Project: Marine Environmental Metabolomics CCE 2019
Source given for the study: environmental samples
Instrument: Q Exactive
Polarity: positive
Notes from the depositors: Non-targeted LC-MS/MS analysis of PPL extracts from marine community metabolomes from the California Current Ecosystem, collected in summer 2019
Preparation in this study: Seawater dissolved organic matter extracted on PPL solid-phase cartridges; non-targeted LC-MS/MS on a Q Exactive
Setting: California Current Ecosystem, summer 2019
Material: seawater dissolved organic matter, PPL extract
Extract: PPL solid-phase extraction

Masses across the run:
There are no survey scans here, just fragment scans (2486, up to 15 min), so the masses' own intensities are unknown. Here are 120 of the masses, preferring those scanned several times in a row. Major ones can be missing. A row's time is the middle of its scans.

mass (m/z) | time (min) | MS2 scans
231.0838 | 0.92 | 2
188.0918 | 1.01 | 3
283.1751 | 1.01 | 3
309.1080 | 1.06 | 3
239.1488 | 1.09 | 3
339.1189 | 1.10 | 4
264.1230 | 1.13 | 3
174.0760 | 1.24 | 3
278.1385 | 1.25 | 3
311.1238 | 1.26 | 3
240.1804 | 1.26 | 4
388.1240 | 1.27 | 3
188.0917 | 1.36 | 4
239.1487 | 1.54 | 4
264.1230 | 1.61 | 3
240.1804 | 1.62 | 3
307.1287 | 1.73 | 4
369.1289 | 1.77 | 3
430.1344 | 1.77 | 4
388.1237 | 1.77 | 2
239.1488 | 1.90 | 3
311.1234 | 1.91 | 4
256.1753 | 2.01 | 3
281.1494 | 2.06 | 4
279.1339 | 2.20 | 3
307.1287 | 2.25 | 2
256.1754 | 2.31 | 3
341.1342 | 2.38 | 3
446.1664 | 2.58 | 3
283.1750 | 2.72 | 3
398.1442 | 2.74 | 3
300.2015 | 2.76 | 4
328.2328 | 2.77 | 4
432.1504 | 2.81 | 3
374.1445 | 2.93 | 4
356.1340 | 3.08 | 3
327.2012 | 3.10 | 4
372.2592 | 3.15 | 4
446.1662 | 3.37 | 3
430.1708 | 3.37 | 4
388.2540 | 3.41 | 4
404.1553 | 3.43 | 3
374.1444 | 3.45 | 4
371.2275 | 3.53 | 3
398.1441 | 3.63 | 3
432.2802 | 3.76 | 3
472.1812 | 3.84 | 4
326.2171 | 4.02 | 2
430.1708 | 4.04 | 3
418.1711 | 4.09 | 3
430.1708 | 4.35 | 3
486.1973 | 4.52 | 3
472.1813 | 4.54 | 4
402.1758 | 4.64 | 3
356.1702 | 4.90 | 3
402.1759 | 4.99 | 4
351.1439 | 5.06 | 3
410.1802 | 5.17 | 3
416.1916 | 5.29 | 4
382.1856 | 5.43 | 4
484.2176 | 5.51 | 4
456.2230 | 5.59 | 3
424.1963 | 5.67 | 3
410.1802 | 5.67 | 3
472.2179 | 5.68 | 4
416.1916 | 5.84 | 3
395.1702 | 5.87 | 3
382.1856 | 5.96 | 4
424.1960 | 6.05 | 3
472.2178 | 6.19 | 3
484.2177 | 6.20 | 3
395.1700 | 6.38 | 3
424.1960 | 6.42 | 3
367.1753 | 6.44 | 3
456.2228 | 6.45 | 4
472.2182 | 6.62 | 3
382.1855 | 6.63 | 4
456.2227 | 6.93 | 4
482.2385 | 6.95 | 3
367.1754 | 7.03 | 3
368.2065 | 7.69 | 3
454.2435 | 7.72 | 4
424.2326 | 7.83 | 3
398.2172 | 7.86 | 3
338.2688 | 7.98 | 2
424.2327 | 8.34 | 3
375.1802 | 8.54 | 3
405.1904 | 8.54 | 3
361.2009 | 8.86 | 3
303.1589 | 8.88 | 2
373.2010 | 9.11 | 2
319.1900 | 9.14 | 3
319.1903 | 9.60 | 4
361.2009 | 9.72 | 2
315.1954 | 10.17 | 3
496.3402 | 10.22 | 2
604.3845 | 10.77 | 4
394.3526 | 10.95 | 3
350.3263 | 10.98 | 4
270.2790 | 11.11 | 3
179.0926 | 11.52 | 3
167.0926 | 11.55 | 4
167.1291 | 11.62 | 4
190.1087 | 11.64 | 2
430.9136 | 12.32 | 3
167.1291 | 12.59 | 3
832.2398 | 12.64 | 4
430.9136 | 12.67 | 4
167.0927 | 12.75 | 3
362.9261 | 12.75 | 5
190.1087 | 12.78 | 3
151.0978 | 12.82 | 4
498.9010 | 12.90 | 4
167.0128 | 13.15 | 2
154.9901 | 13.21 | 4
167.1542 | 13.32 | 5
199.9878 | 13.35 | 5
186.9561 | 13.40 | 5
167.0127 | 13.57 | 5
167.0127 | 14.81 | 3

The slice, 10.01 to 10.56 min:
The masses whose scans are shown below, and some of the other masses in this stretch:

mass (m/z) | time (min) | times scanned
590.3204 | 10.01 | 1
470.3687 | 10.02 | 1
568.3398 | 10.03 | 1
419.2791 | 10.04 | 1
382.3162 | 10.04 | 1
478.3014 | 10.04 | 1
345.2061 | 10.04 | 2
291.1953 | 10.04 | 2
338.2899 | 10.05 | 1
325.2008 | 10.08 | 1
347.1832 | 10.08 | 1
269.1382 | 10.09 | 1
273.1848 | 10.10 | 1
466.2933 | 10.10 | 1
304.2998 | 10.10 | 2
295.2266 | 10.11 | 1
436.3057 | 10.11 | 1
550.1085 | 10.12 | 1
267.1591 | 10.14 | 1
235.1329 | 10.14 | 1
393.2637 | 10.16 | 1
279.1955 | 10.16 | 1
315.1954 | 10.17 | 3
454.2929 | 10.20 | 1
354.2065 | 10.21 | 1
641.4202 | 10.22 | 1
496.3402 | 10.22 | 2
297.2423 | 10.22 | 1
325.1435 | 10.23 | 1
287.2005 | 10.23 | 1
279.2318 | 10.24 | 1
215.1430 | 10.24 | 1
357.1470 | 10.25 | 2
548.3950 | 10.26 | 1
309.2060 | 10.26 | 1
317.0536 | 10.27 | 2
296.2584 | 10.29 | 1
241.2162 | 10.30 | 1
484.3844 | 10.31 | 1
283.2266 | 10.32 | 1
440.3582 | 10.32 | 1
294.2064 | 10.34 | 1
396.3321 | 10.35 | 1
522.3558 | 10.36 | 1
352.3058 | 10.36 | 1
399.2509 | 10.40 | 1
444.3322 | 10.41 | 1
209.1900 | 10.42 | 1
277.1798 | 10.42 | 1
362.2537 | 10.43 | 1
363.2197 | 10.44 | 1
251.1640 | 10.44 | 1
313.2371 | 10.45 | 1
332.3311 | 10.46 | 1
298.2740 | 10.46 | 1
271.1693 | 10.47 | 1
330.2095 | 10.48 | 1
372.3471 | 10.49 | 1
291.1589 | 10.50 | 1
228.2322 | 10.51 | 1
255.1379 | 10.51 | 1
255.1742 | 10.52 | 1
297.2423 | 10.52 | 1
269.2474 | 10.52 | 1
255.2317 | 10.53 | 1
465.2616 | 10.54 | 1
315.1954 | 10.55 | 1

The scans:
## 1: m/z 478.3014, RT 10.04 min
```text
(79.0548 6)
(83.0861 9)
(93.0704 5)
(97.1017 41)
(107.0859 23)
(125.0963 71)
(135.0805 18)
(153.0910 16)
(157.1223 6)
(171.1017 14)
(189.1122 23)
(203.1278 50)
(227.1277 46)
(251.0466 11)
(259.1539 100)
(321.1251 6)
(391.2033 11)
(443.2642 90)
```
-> Ion formula probably C23H44NO9+.
Peak formulas, by exact mass:
79.0548: C6H7+
83.0861: C6H11+
93.0704: C7H9+
97.1017: C7H13+
107.0859: C8H11+
125.0963: C8H13O+
135.0805: C9H11O+
153.0910: C9H13O2+
157.1223: C9H17O2+
171.1017: C9H15O3+
189.1122: C9H17O4+
203.1278: C10H19O4+
227.1277: C12H19O4+
259.1539: C13H23O5+
443.2642: C23H39O8+ (H2O + NH3 lost)

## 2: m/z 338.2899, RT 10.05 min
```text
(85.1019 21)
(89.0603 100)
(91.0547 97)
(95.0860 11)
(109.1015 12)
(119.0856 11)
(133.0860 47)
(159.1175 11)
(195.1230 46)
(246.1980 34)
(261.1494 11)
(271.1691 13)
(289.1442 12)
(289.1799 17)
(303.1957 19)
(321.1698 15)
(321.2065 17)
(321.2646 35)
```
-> Tentatively 2-[2-[2-(2-nonoxyethoxy)ethoxy]ethoxy]ethanol, CCCCCCCCCOCCOCCOCCOCCO or a related isomer (C17H36O5, [M+NH4]+). Estimated probability 0.51.
Possible structures for C17H36O5 [M+NH4]+ (probability):
2-[2-[2-(2-nonoxyethoxy)ethoxy]ethoxy]ethanol, CCCCCCCCCOCCOCCOCCOCCO, p=0.34
not listed, p=0.66
Peak formulas, by exact mass:
85.1019: C6H13+
91.0547: C7H7+
95.0860: C7H11+
109.1015: C8H13+
119.0856: C9H11+
159.1175: C12H15+
195.1230: C8H19O5+
321.2646: C17H37O5+ (NH3 lost)

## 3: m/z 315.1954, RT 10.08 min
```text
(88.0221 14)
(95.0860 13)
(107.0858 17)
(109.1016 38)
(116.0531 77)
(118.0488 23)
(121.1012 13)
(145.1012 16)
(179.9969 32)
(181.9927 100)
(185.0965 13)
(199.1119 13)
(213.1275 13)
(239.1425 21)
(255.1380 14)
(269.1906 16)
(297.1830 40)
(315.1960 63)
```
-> Composition C20H27O3+; not identified further.

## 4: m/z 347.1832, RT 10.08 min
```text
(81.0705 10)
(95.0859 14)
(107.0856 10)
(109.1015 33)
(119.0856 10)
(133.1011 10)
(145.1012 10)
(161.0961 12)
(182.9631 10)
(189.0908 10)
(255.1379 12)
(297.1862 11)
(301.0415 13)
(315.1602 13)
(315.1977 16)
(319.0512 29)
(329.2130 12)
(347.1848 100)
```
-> Ion formula probably C18H28NaO5+. Estimated probability 0.75.
Peak formulas, by exact mass:
81.0705: C6H9+
95.0859: C7H11+
107.0856: C8H11+
109.1015: C8H13+
119.0856: C9H11+
133.1011: C10H13+
145.1012: C11H13+
161.0961: C11H13O+
189.0908: C12H13O2+
255.1379: C17H19O2+
347.1848: C18H28NaO5+ precursor

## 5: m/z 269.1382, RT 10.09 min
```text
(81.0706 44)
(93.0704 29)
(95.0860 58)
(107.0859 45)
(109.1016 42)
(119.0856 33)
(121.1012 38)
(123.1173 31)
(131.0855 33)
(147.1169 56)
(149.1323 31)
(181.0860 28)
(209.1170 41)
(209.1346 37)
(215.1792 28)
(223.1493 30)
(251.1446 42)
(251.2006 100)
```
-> Ion C14H21O5+, likely [M+H]+ of C14H20O5; structure open. A better scan would help confirm this. Estimated probability 0.77.
Peak formulas, by exact mass:
81.0706: C6H9+
93.0704: C7H9+
95.0860: C7H11+
107.0859: C8H11+
109.1016: C8H13+
119.0856: C9H11+
121.1012: C9H13+
123.1173: C9H15+
131.0855: C10H11+
147.1169: C11H15+
149.1323: C11H17+
181.0860: C10H13O3+ (C4H8O2 lost)
209.1170: C12H17O3+ (C2H4O2 lost)

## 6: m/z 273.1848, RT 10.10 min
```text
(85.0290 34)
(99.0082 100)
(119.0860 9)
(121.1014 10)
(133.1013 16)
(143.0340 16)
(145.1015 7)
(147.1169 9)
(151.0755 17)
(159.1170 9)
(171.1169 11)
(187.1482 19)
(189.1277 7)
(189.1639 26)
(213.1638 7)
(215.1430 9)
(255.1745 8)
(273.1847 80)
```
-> Composition C18H25O2+; not identified further. Estimated probability 0.99.
Peak formulas, by exact mass:
85.0290: C4H5O2+
119.0860: C9H11+
121.1014: C9H13+
133.1013: C10H13+
145.1015: C11H13+
147.1169: C11H15+
151.0755: C9H11O2+
159.1170: C12H15+
171.1169: C13H15+
187.1482: C14H19+ (C4H6O2 lost)
189.1277: C13H17O+ (C5H8O lost)
189.1639: C14H21+ (C4H4O2 lost)
213.1638: C16H21+ (C2H4O2 lost)
215.1430: C15H19O+ (C3H6O lost)
255.1745: C18H23O+ (H2O lost)
273.1847: C18H25O2+ precursor

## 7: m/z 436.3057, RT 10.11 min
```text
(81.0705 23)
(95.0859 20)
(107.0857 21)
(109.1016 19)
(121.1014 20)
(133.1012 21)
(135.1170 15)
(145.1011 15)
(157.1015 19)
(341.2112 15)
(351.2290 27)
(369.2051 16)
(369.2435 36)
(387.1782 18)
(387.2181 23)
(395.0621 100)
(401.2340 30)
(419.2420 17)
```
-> Ion formula probably C25H42NO5+. Estimated probability 0.85.
Peak formulas, by exact mass:
81.0705: C6H9+
95.0859: C7H11+
107.0857: C8H11+
109.1016: C8H13+
121.1014: C9H13+
133.1012: C10H13+
135.1170: C10H15+
145.1011: C11H13+
157.1015: C12H13+
341.2112: C22H29O3+
369.2435: C24H33O3+

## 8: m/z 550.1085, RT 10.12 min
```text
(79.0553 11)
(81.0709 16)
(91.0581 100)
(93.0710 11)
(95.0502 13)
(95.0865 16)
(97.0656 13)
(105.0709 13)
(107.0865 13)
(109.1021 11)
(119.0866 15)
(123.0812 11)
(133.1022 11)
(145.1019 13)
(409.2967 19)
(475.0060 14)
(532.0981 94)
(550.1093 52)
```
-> Fragments with one fitting formula: 145.1019 C11H13+, 123.0812 C8H11O+, 97.0656 C6H9O+. Candidate ion formulas, none certain: C28H25NO7PS+, score 0.29.

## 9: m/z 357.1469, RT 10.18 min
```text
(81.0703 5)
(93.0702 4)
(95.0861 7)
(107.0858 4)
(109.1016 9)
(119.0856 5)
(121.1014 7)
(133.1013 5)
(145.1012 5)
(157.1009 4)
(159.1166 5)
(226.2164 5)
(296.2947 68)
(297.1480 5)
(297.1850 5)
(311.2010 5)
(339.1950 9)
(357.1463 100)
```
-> Fragments with one fitting formula: 145.1012 C11H13+, 133.1013 C10H13+, 121.1014 C9H13+, 119.0856 C9H11+, 109.1016 C8H13+, 107.0858 C8H11+, 95.0861 C7H11+, 93.0702 C7H9+, 81.0703 C6H9+.

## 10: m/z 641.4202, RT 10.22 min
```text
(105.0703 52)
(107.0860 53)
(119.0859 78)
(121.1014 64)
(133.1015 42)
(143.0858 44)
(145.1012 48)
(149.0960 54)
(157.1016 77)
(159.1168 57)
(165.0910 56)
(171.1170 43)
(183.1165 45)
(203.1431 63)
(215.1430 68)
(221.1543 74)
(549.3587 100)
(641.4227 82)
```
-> Composition C42H57O5+; not identified further. Estimated probability 0.95.
Possible structures for C42H58O6 [M+H-H2O]+ (probability):
Fucoxanthin, CC(=O)OC1CC(C)(C)C(=C=CC(C)=CC=CC(C)=CC=CC=C(C)C=CC=C(C)C(=O)CC23OC2(C)CC(O)CC3(C)C)C(C)(O)C1, p=0.23
not listed, p=0.77
Peak formulas, by exact mass:
105.0703: C8H9+
107.0860: C8H11+
119.0859: C9H11+
121.1014: C9H13+
133.1015: C10H13+
143.0858: C11H11+
145.1012: C11H13+
149.0960: C10H13O+
157.1016: C12H13+
159.1168: C12H15+
165.0910: C10H13O2+
171.1170: C13H15+
183.1165: C14H15+
203.1431: C14H19O+
215.1430: C15H19O+
221.1543: C14H21O2+
549.3587: C35H49O5+ (C7H8 lost)
641.4227: C42H57O5+ precursor

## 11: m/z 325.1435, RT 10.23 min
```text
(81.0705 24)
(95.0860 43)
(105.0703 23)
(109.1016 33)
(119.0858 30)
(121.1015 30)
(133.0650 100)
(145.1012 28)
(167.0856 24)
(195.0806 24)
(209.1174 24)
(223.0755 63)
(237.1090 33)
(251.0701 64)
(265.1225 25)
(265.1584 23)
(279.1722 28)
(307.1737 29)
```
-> Ion formula probably C20H21O4+. Estimated probability 0.81.
Peak formulas, by exact mass:
81.0705: C6H9+
95.0860: C7H11+
105.0703: C8H9+
109.1016: C8H13+
119.0858: C9H11+
121.1015: C9H13+
133.0650: C9H9O+
145.1012: C11H13+
167.0856: C13H11+
195.0806: C14H11O+
209.1174: C12H17O3+
223.0755: C15H11O2+
251.0701: C16H11O3+ (C4H10O lost)
265.1225: C18H17O2+ (C2H4O2 lost)

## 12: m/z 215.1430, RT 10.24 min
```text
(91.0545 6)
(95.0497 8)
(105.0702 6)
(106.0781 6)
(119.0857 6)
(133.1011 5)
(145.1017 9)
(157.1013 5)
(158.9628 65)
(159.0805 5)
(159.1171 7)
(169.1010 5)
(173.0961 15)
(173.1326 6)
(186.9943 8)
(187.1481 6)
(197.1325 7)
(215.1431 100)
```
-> Composition C15H19O+; not identified further.

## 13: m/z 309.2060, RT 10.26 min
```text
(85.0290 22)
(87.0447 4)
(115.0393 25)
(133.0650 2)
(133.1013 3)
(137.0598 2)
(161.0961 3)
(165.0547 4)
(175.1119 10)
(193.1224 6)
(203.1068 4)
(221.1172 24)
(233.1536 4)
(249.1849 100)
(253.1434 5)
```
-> Ion C18H29O4+, likely [M+H]+ of C18H28O4; structure open. Estimated probability 0.87.
Peak formulas, by exact mass:
85.0290: C4H5O2+
87.0447: C4H7O2+
115.0393: C5H7O3+
175.1119: C12H15O+
193.1224: C12H17O2+
221.1172: C13H17O3+ (C5H12O lost)
233.1536: C15H21O2+ (C3H8O2 lost)
249.1849: C16H25O2+ (C2H4O2 lost)
253.1434: C14H21O4+ (C4H8 lost)

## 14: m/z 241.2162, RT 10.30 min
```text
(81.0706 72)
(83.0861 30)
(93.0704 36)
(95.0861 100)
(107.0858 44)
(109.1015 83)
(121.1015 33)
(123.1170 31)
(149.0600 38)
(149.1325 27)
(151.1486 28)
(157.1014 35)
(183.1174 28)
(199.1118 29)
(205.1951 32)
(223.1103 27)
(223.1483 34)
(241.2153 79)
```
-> Ion C15H29O2+, likely [M+H]+ of C15H28O2; structure open. Estimated probability 0.76.
Peak formulas, by exact mass:
81.0706: C6H9+
83.0861: C6H11+
93.0704: C7H9+
95.0861: C7H11+
107.0858: C8H11+
109.1015: C8H13+
121.1015: C9H13+
123.1170: C9H15+
151.1486: C11H19+ (C4H10O2 lost)
205.1951: C15H25+ (2 H2O lost)
241.2153: C15H29O2+ precursor

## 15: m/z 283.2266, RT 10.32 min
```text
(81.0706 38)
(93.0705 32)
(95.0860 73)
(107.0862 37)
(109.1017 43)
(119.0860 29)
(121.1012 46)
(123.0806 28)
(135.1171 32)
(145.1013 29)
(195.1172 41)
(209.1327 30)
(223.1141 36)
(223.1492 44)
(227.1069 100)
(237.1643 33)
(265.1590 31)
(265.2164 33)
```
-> Composition C17H31O3+; not identified further. Estimated probability 0.99.
Peak formulas, by exact mass:
81.0706: C6H9+
93.0705: C7H9+
95.0860: C7H11+
107.0862: C8H11+
109.1017: C8H13+
119.0860: C9H11+
121.1012: C9H13+
123.0806: C8H11O+
135.1171: C10H15+
145.1013: C11H13+
265.2164: C17H29O2+ (H2O lost)

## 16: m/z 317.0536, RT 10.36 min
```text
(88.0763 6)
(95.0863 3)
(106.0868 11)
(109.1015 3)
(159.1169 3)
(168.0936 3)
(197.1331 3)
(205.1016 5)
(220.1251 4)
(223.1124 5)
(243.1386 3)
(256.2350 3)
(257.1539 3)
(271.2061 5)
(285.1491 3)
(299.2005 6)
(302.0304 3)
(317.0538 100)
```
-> Fragments with one fitting formula: 109.1015 C8H13+, 106.0868 C4H12NO2+, 95.0863 C7H11+, 88.0763 C4H10NO+.

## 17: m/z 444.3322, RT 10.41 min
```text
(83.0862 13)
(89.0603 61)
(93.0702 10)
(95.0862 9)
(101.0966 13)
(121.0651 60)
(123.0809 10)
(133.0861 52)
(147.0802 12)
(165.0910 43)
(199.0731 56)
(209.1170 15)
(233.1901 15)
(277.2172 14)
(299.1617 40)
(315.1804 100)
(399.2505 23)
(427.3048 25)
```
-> Tentatively CC(C)(C)CC(C)(C)c1ccc(OCCOCCOCCOCCOCCO)cc1 or a related isomer (C24H42O6, [M+NH4]+). Estimated probability 0.52.
Possible structures for C24H42O6 [M+NH4]+ (probability):
CC(C)(C)CC(C)(C)c1ccc(OCCOCCOCCOCCOCCO)cc1, p=0.35
not listed, p=0.65
Peak formulas, by exact mass:
83.0862: C6H11+
93.0702: C7H9+
95.0862: C7H11+
101.0966: C6H13O+
121.0651: C8H9O+
123.0809: C8H11O+
147.0802: C10H11O+
165.0910: C10H13O2+
209.1170: C12H17O3+
233.1901: C16H25O+
315.1804: C16H27O6+

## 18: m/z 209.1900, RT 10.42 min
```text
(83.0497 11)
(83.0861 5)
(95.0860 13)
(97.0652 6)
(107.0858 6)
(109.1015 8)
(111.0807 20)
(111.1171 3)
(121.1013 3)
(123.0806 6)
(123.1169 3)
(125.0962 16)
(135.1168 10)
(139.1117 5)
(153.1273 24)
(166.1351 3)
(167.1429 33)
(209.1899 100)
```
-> Composition C14H25O+; not identified further. Estimated probability 1.00.
Peak formulas, by exact mass:
83.0497: C5H7O+
83.0861: C6H11+
95.0860: C7H11+
97.0652: C6H9O+
107.0858: C8H11+
109.1015: C8H13+
111.0807: C7H11O+ (C7H14 lost)
111.1171: C8H15+ (C6H10O lost)
121.1013: C9H13+ (C5H12O lost)
123.0806: C8H11O+ (C6H14 lost)
123.1169: C9H15+ (C5H10O lost)
125.0962: C8H13O+ (C6H12 lost)
135.1168: C10H15+ (C4H10O lost)
139.1117: C9H15O+ (C5H10 lost)
153.1273: C10H17O+ (C4H8 lost)
167.1429: C11H19O+ (C3H6 lost)
209.1899: C14H25O+ precursor

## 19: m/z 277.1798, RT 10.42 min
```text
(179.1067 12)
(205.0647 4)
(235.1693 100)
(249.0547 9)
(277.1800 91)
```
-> Ion C17H25O3+, likely [M+H]+ of C17H24O3; structure open. Estimated probability 0.73.
Possible structures for C17H24O3 [M+H]+ (probability):
(3,6-ditert-butyl-2-formylphenyl) acetate, CC(=O)Oc1c(C(C)(C)C)ccc(C(C)(C)C)c1C=O, p=0.09
(2,6-ditert-butyl-4-formylphenyl) acetate, CC(=O)Oc1c(C(C)(C)C)cc(C=O)cc1C(C)(C)C, p=0.04
CC(=O)OC=C1C=C(C(C)(C)C)C(=O)C(C(C)(C)C)=C1, p=0.03
not listed, p=0.84
Peak formulas, by exact mass:
179.1067: C11H15O2+ (C6H10O lost)
235.1693: C15H23O2+ (C2H2O lost)
277.1800: C17H25O3+ precursor

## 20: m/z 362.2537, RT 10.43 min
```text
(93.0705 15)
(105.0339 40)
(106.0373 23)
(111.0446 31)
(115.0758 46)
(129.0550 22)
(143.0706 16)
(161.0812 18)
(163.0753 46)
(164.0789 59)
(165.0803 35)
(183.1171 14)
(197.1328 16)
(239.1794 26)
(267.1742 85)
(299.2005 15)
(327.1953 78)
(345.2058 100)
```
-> Ion C18H36NO6+, likely [M+NH4]+ of C18H32O6; structure open. Some main peaks are unassigned, so the spectrum may be mixed.

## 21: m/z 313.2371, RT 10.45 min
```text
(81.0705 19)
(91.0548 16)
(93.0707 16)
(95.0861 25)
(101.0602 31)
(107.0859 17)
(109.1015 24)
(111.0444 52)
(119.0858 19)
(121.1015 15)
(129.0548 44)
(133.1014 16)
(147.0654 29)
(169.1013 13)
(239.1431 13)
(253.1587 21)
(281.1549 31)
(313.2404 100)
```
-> Candidate ion formulas, none certain: C18H33O4+, score 0.76. The first would be C18H32O4 as [M+H]+. If C18H33O4+: assigned ions: 169.1013 C13H13+, 147.0654 C6H11O4+, 133.1014 C10H13+, 129.0548 C6H9O3+, 121.1015 C9H13+, 119.0858 C9H11+, 111.0444 C6H7O2+, 109.1015 C8H13+, 107.0859 C8H11+, 101.0602 C5H9O2+, 95.0861 C7H11+, 93.0707 C7H9+, 91.0548 C7H7+, 81.0705 C6H9+.

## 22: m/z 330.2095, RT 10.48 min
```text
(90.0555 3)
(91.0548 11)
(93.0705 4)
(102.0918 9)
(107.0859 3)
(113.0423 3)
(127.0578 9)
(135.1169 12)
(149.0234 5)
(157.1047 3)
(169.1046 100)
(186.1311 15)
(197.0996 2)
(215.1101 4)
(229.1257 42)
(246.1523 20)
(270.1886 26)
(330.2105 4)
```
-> Ion C17H32NO3S+, likely [M+H]+ of C17H31NO3S; structure open. Estimated probability 0.91. Class: Carboxylic acids and derivatives.
Peak formulas, by exact mass:
91.0548: C7H7+
102.0918: C5H12NO+
127.0578: C7H11S+
135.1169: C10H15+
169.1046: C10H17S+
186.1311: C10H20NS+
229.1257: C12H21O2S+
246.1523: C12H24NO2S+ (C5H8O lost)
270.1886: C15H28NOS+ (C2H4O2 lost)
330.2105: C17H32NO3S+ precursor

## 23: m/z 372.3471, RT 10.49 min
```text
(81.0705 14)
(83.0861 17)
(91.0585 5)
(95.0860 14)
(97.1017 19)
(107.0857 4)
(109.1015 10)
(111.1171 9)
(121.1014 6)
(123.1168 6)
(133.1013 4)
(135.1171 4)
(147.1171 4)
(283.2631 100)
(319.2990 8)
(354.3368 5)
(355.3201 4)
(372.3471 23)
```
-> Composition C22H46NO3+; not identified further. Estimated probability 0.94.
Peak formulas, by exact mass:
81.0705: C6H9+
83.0861: C6H11+
95.0860: C7H11+
97.1017: C7H13+
109.1015: C8H13+
111.1171: C8H15+
121.1014: C9H13+
123.1168: C9H15+
133.1013: C10H13+
135.1171: C10H15+
283.2631: C18H35O2+ (C4H11NO lost)
354.3368: C22H44NO2+ (H2O lost)
372.3471: C22H46NO3+ precursor

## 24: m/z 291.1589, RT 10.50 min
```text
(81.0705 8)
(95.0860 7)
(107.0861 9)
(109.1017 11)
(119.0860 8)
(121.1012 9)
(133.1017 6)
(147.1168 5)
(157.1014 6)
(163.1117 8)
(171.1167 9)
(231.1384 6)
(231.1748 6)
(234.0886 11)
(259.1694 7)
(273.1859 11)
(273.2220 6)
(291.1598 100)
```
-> Ion C17H23O4+, likely [M+H]+ of C17H22O4; structure open. Estimated probability 0.89.
Peak formulas, by exact mass:
81.0705: C6H9+
95.0860: C7H11+
107.0861: C8H11+
109.1017: C8H13+
119.0860: C9H11+
121.1012: C9H13+
133.1017: C10H13+
147.1168: C11H15+
157.1014: C12H13+
163.1117: C11H15O+
171.1167: C13H15+
231.1384: C15H19O2+ (C2H4O2 lost)
234.0886: C13H14O4+•
291.1598: C17H23O4+ precursor

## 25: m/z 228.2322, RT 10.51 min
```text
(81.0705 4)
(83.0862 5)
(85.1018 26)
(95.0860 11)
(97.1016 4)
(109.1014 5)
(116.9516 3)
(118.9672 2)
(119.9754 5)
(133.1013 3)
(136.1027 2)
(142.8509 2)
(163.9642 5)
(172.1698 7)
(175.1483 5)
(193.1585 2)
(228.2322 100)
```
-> Ion C14H30NO+, likely [M+H]+ of C14H29NO; structure open. Estimated probability 0.91.
Possible structures for C14H29NO [M+H]+ (probability):
Tetradecanamide, CCCCCCCCCCCCCC(N)=O, p=0.14
N-dodecylacetamide, CCCCCCCCCCCCNC(C)=O, p=0.03
not listed, p=0.83
Peak formulas, by exact mass:
81.0705: C6H9+
83.0862: C6H11+
85.1018: C6H13+
95.0860: C7H11+
97.1016: C7H13+
109.1014: C8H13+
172.1698: C10H22NO+ (C4H8 lost)
228.2322: C14H30NO+ precursor

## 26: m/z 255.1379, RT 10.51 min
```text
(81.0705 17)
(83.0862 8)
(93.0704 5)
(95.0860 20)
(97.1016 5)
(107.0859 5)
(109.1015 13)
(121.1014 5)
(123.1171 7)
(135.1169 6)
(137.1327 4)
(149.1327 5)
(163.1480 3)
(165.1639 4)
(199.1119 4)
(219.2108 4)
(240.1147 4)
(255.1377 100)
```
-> Composition C17H19O2+; not identified further. Estimated probability 0.99.
Peak formulas, by exact mass:
81.0705: C6H9+
83.0862: C6H11+
93.0704: C7H9+
95.0860: C7H11+
97.1016: C7H13+
107.0859: C8H11+
109.1015: C8H13+
121.1014: C9H13+
123.1171: C9H15+
135.1169: C10H15+
199.1119: C14H15O+ (C3H4O lost)
240.1147: C16H16O2+•
255.1377: C17H19O2+ precursor

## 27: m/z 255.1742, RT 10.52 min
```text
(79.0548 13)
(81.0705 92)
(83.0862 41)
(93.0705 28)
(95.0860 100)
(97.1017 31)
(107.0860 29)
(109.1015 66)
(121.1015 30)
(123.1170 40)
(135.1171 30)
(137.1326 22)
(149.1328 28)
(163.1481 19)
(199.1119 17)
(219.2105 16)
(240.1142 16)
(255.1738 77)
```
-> Composition C18H23O+; not identified further. Estimated probability 1.00.
Peak formulas, by exact mass:
79.0548: C6H7+
81.0705: C6H9+
83.0862: C6H11+
93.0705: C7H9+
95.0860: C7H11+
97.1017: C7H13+
107.0860: C8H11+
109.1015: C8H13+
121.1015: C9H13+
123.1170: C9H15+
135.1171: C10H15+
137.1326: C10H17+
149.1328: C11H17+
163.1481: C12H19+ (C6H4O lost)
199.1119: C14H15O+ (C4H8 lost)
255.1738: C18H23O+ precursor

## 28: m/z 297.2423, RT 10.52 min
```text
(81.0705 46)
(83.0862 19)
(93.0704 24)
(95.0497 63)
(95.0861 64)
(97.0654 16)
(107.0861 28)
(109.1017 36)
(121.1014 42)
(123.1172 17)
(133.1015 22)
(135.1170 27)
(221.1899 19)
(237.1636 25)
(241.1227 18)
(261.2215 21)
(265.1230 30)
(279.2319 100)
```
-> Composition C18H33O3+; not identified further. Estimated probability 1.00.
Peak formulas, by exact mass:
81.0705: C6H9+
83.0862: C6H11+
93.0704: C7H9+
95.0497: C6H7O+
95.0861: C7H11+
97.0654: C6H9O+
107.0861: C8H11+
109.1017: C8H13+
121.1014: C9H13+
123.1172: C9H15+
133.1015: C10H13+
135.1170: C10H15+
221.1899: C15H25O+ (C3H8O2 lost)
261.2215: C18H29O+ (2 H2O lost)
279.2319: C18H31O2+ (H2O lost)

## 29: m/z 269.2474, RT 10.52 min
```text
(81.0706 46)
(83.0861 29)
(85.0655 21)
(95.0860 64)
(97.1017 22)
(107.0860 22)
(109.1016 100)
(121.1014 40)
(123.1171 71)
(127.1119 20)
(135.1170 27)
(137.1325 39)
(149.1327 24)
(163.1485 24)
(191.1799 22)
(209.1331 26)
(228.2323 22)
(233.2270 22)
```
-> Ion C17H33O2+, likely [M+H]+ of C17H32O2; structure open. Estimated probability 0.80.
Peak formulas, by exact mass:
81.0706: C6H9+
83.0861: C6H11+
85.0655: C5H9O+
95.0860: C7H11+
97.1017: C7H13+
107.0860: C8H11+
109.1016: C8H13+
121.1014: C9H13+
123.1171: C9H15+
127.1119: C8H15O+
135.1170: C10H15+
137.1325: C10H17+
191.1799: C14H23+
233.2270: C17H29+ (2 H2O lost)

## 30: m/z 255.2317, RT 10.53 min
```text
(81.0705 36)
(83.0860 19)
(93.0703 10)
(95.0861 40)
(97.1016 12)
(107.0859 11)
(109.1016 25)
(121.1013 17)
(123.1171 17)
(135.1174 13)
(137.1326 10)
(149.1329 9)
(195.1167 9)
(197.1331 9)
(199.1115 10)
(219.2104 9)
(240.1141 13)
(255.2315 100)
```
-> Composition C16H31O2+; not identified further. Estimated probability 1.00.
Peak formulas, by exact mass:
81.0705: C6H9+
83.0860: C6H11+
93.0703: C7H9+
95.0861: C7H11+
97.1016: C7H13+
107.0859: C8H11+
109.1016: C8H13+
121.1013: C9H13+
123.1171: C9H15+
135.1174: C10H15+
137.1326: C10H17+
255.2315: C16H31O2+ precursor

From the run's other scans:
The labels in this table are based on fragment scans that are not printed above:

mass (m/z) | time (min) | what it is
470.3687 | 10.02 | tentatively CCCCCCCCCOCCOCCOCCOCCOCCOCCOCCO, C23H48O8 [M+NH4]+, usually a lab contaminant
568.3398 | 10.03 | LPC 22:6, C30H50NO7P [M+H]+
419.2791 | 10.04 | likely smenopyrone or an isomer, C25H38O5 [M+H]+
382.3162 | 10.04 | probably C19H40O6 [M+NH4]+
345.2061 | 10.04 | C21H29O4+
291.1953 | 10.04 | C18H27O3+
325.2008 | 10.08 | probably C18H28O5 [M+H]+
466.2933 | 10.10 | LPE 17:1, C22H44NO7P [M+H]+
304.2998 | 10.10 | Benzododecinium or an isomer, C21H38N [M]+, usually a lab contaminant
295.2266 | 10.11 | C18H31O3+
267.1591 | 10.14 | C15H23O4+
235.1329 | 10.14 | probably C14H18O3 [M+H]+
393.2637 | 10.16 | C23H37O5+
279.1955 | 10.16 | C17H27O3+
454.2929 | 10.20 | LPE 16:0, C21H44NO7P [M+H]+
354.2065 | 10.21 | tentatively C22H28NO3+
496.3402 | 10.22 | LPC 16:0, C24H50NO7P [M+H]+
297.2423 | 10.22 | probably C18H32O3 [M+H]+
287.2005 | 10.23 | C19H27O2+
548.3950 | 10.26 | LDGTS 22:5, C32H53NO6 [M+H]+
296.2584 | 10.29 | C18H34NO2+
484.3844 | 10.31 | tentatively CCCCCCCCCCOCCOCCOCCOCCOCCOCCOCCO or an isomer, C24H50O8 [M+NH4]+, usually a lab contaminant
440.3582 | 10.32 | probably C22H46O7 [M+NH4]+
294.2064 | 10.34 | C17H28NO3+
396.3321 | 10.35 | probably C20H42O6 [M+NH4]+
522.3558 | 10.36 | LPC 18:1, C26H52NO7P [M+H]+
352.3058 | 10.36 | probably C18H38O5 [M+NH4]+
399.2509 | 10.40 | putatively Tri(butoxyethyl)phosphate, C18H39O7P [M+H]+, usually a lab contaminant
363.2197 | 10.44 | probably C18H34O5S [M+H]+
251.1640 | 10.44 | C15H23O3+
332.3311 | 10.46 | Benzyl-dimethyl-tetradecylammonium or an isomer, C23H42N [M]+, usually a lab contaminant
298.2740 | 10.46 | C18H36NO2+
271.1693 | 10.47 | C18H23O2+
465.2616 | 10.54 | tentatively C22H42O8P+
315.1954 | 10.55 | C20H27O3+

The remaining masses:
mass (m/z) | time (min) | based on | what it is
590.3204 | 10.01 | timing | probably [M+Na]+ of the molecule that gives 568.3398 (LPC 22:6)
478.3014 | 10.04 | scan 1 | tentatively C23H44NO9+
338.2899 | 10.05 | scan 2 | tentatively 2-[2-[2-(2-nonoxyethoxy)ethoxy]ethoxy]ethanol or an isomer, C17H36O5 [M+NH4]+, usually a lab contaminant
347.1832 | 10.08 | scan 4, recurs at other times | tentatively C18H28NaO5+ (perhaps background, or a peak's tail)
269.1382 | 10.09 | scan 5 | probably C14H20O5 [M+H]+
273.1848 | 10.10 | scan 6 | C18H25O2+
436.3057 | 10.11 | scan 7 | tentatively C25H42NO5+
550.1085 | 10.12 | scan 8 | not assigned
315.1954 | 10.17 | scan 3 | probably C20H27O3+
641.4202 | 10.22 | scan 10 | C42H57O5+
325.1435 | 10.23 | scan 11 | tentatively C20H21O4+
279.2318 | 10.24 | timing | probably [M+H-H2O]+ of the molecule that gives 297.2423 (C18H32O3)
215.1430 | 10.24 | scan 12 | probably C15H19O+
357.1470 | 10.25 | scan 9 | not assigned
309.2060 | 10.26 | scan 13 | probably C18H28O4 [M+H]+
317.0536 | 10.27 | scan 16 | not assigned
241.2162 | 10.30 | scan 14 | probably C15H28O2 [M+H]+
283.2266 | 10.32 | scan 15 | C17H31O3+
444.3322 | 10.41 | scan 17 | tentatively CC(C)(C)CC(C)(C)c1ccc(OCCOCCOCCOCCOCCO)cc1 or an isomer, C24H42O6 [M+NH4]+, usually a lab contaminant
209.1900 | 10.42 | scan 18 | C14H25O+
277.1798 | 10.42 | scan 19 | probably C17H24O3 [M+H]+
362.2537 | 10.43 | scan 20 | probably C18H32O6 [M+NH4]+ (the spectrum may be mixed)
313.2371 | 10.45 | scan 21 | not assigned
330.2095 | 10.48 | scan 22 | probably C17H31NO3S [M+H]+
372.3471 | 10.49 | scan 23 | C22H46NO3+
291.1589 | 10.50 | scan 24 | probably C17H22O4 [M+H]+
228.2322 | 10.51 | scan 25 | probably C14H29NO [M+H]+
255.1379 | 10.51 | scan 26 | C17H19O2+
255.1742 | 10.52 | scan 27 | C18H23O+
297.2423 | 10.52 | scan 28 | C18H33O3+
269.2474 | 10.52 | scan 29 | probably C17H32O2 [M+H]+
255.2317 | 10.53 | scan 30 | C16H31O2+

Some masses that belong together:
- At 10.03 min, 2 masses probably come from one molecule, LPC 22:6 (C30H50NO7P): 568.3398 [M+H]+ and 590.3204 [M+Na]+.
- At 10.22 min, 2 masses probably come from one molecule, C18H32O3: 297.2423 [M+H]+ and 279.2318 [M+H-H2O]+.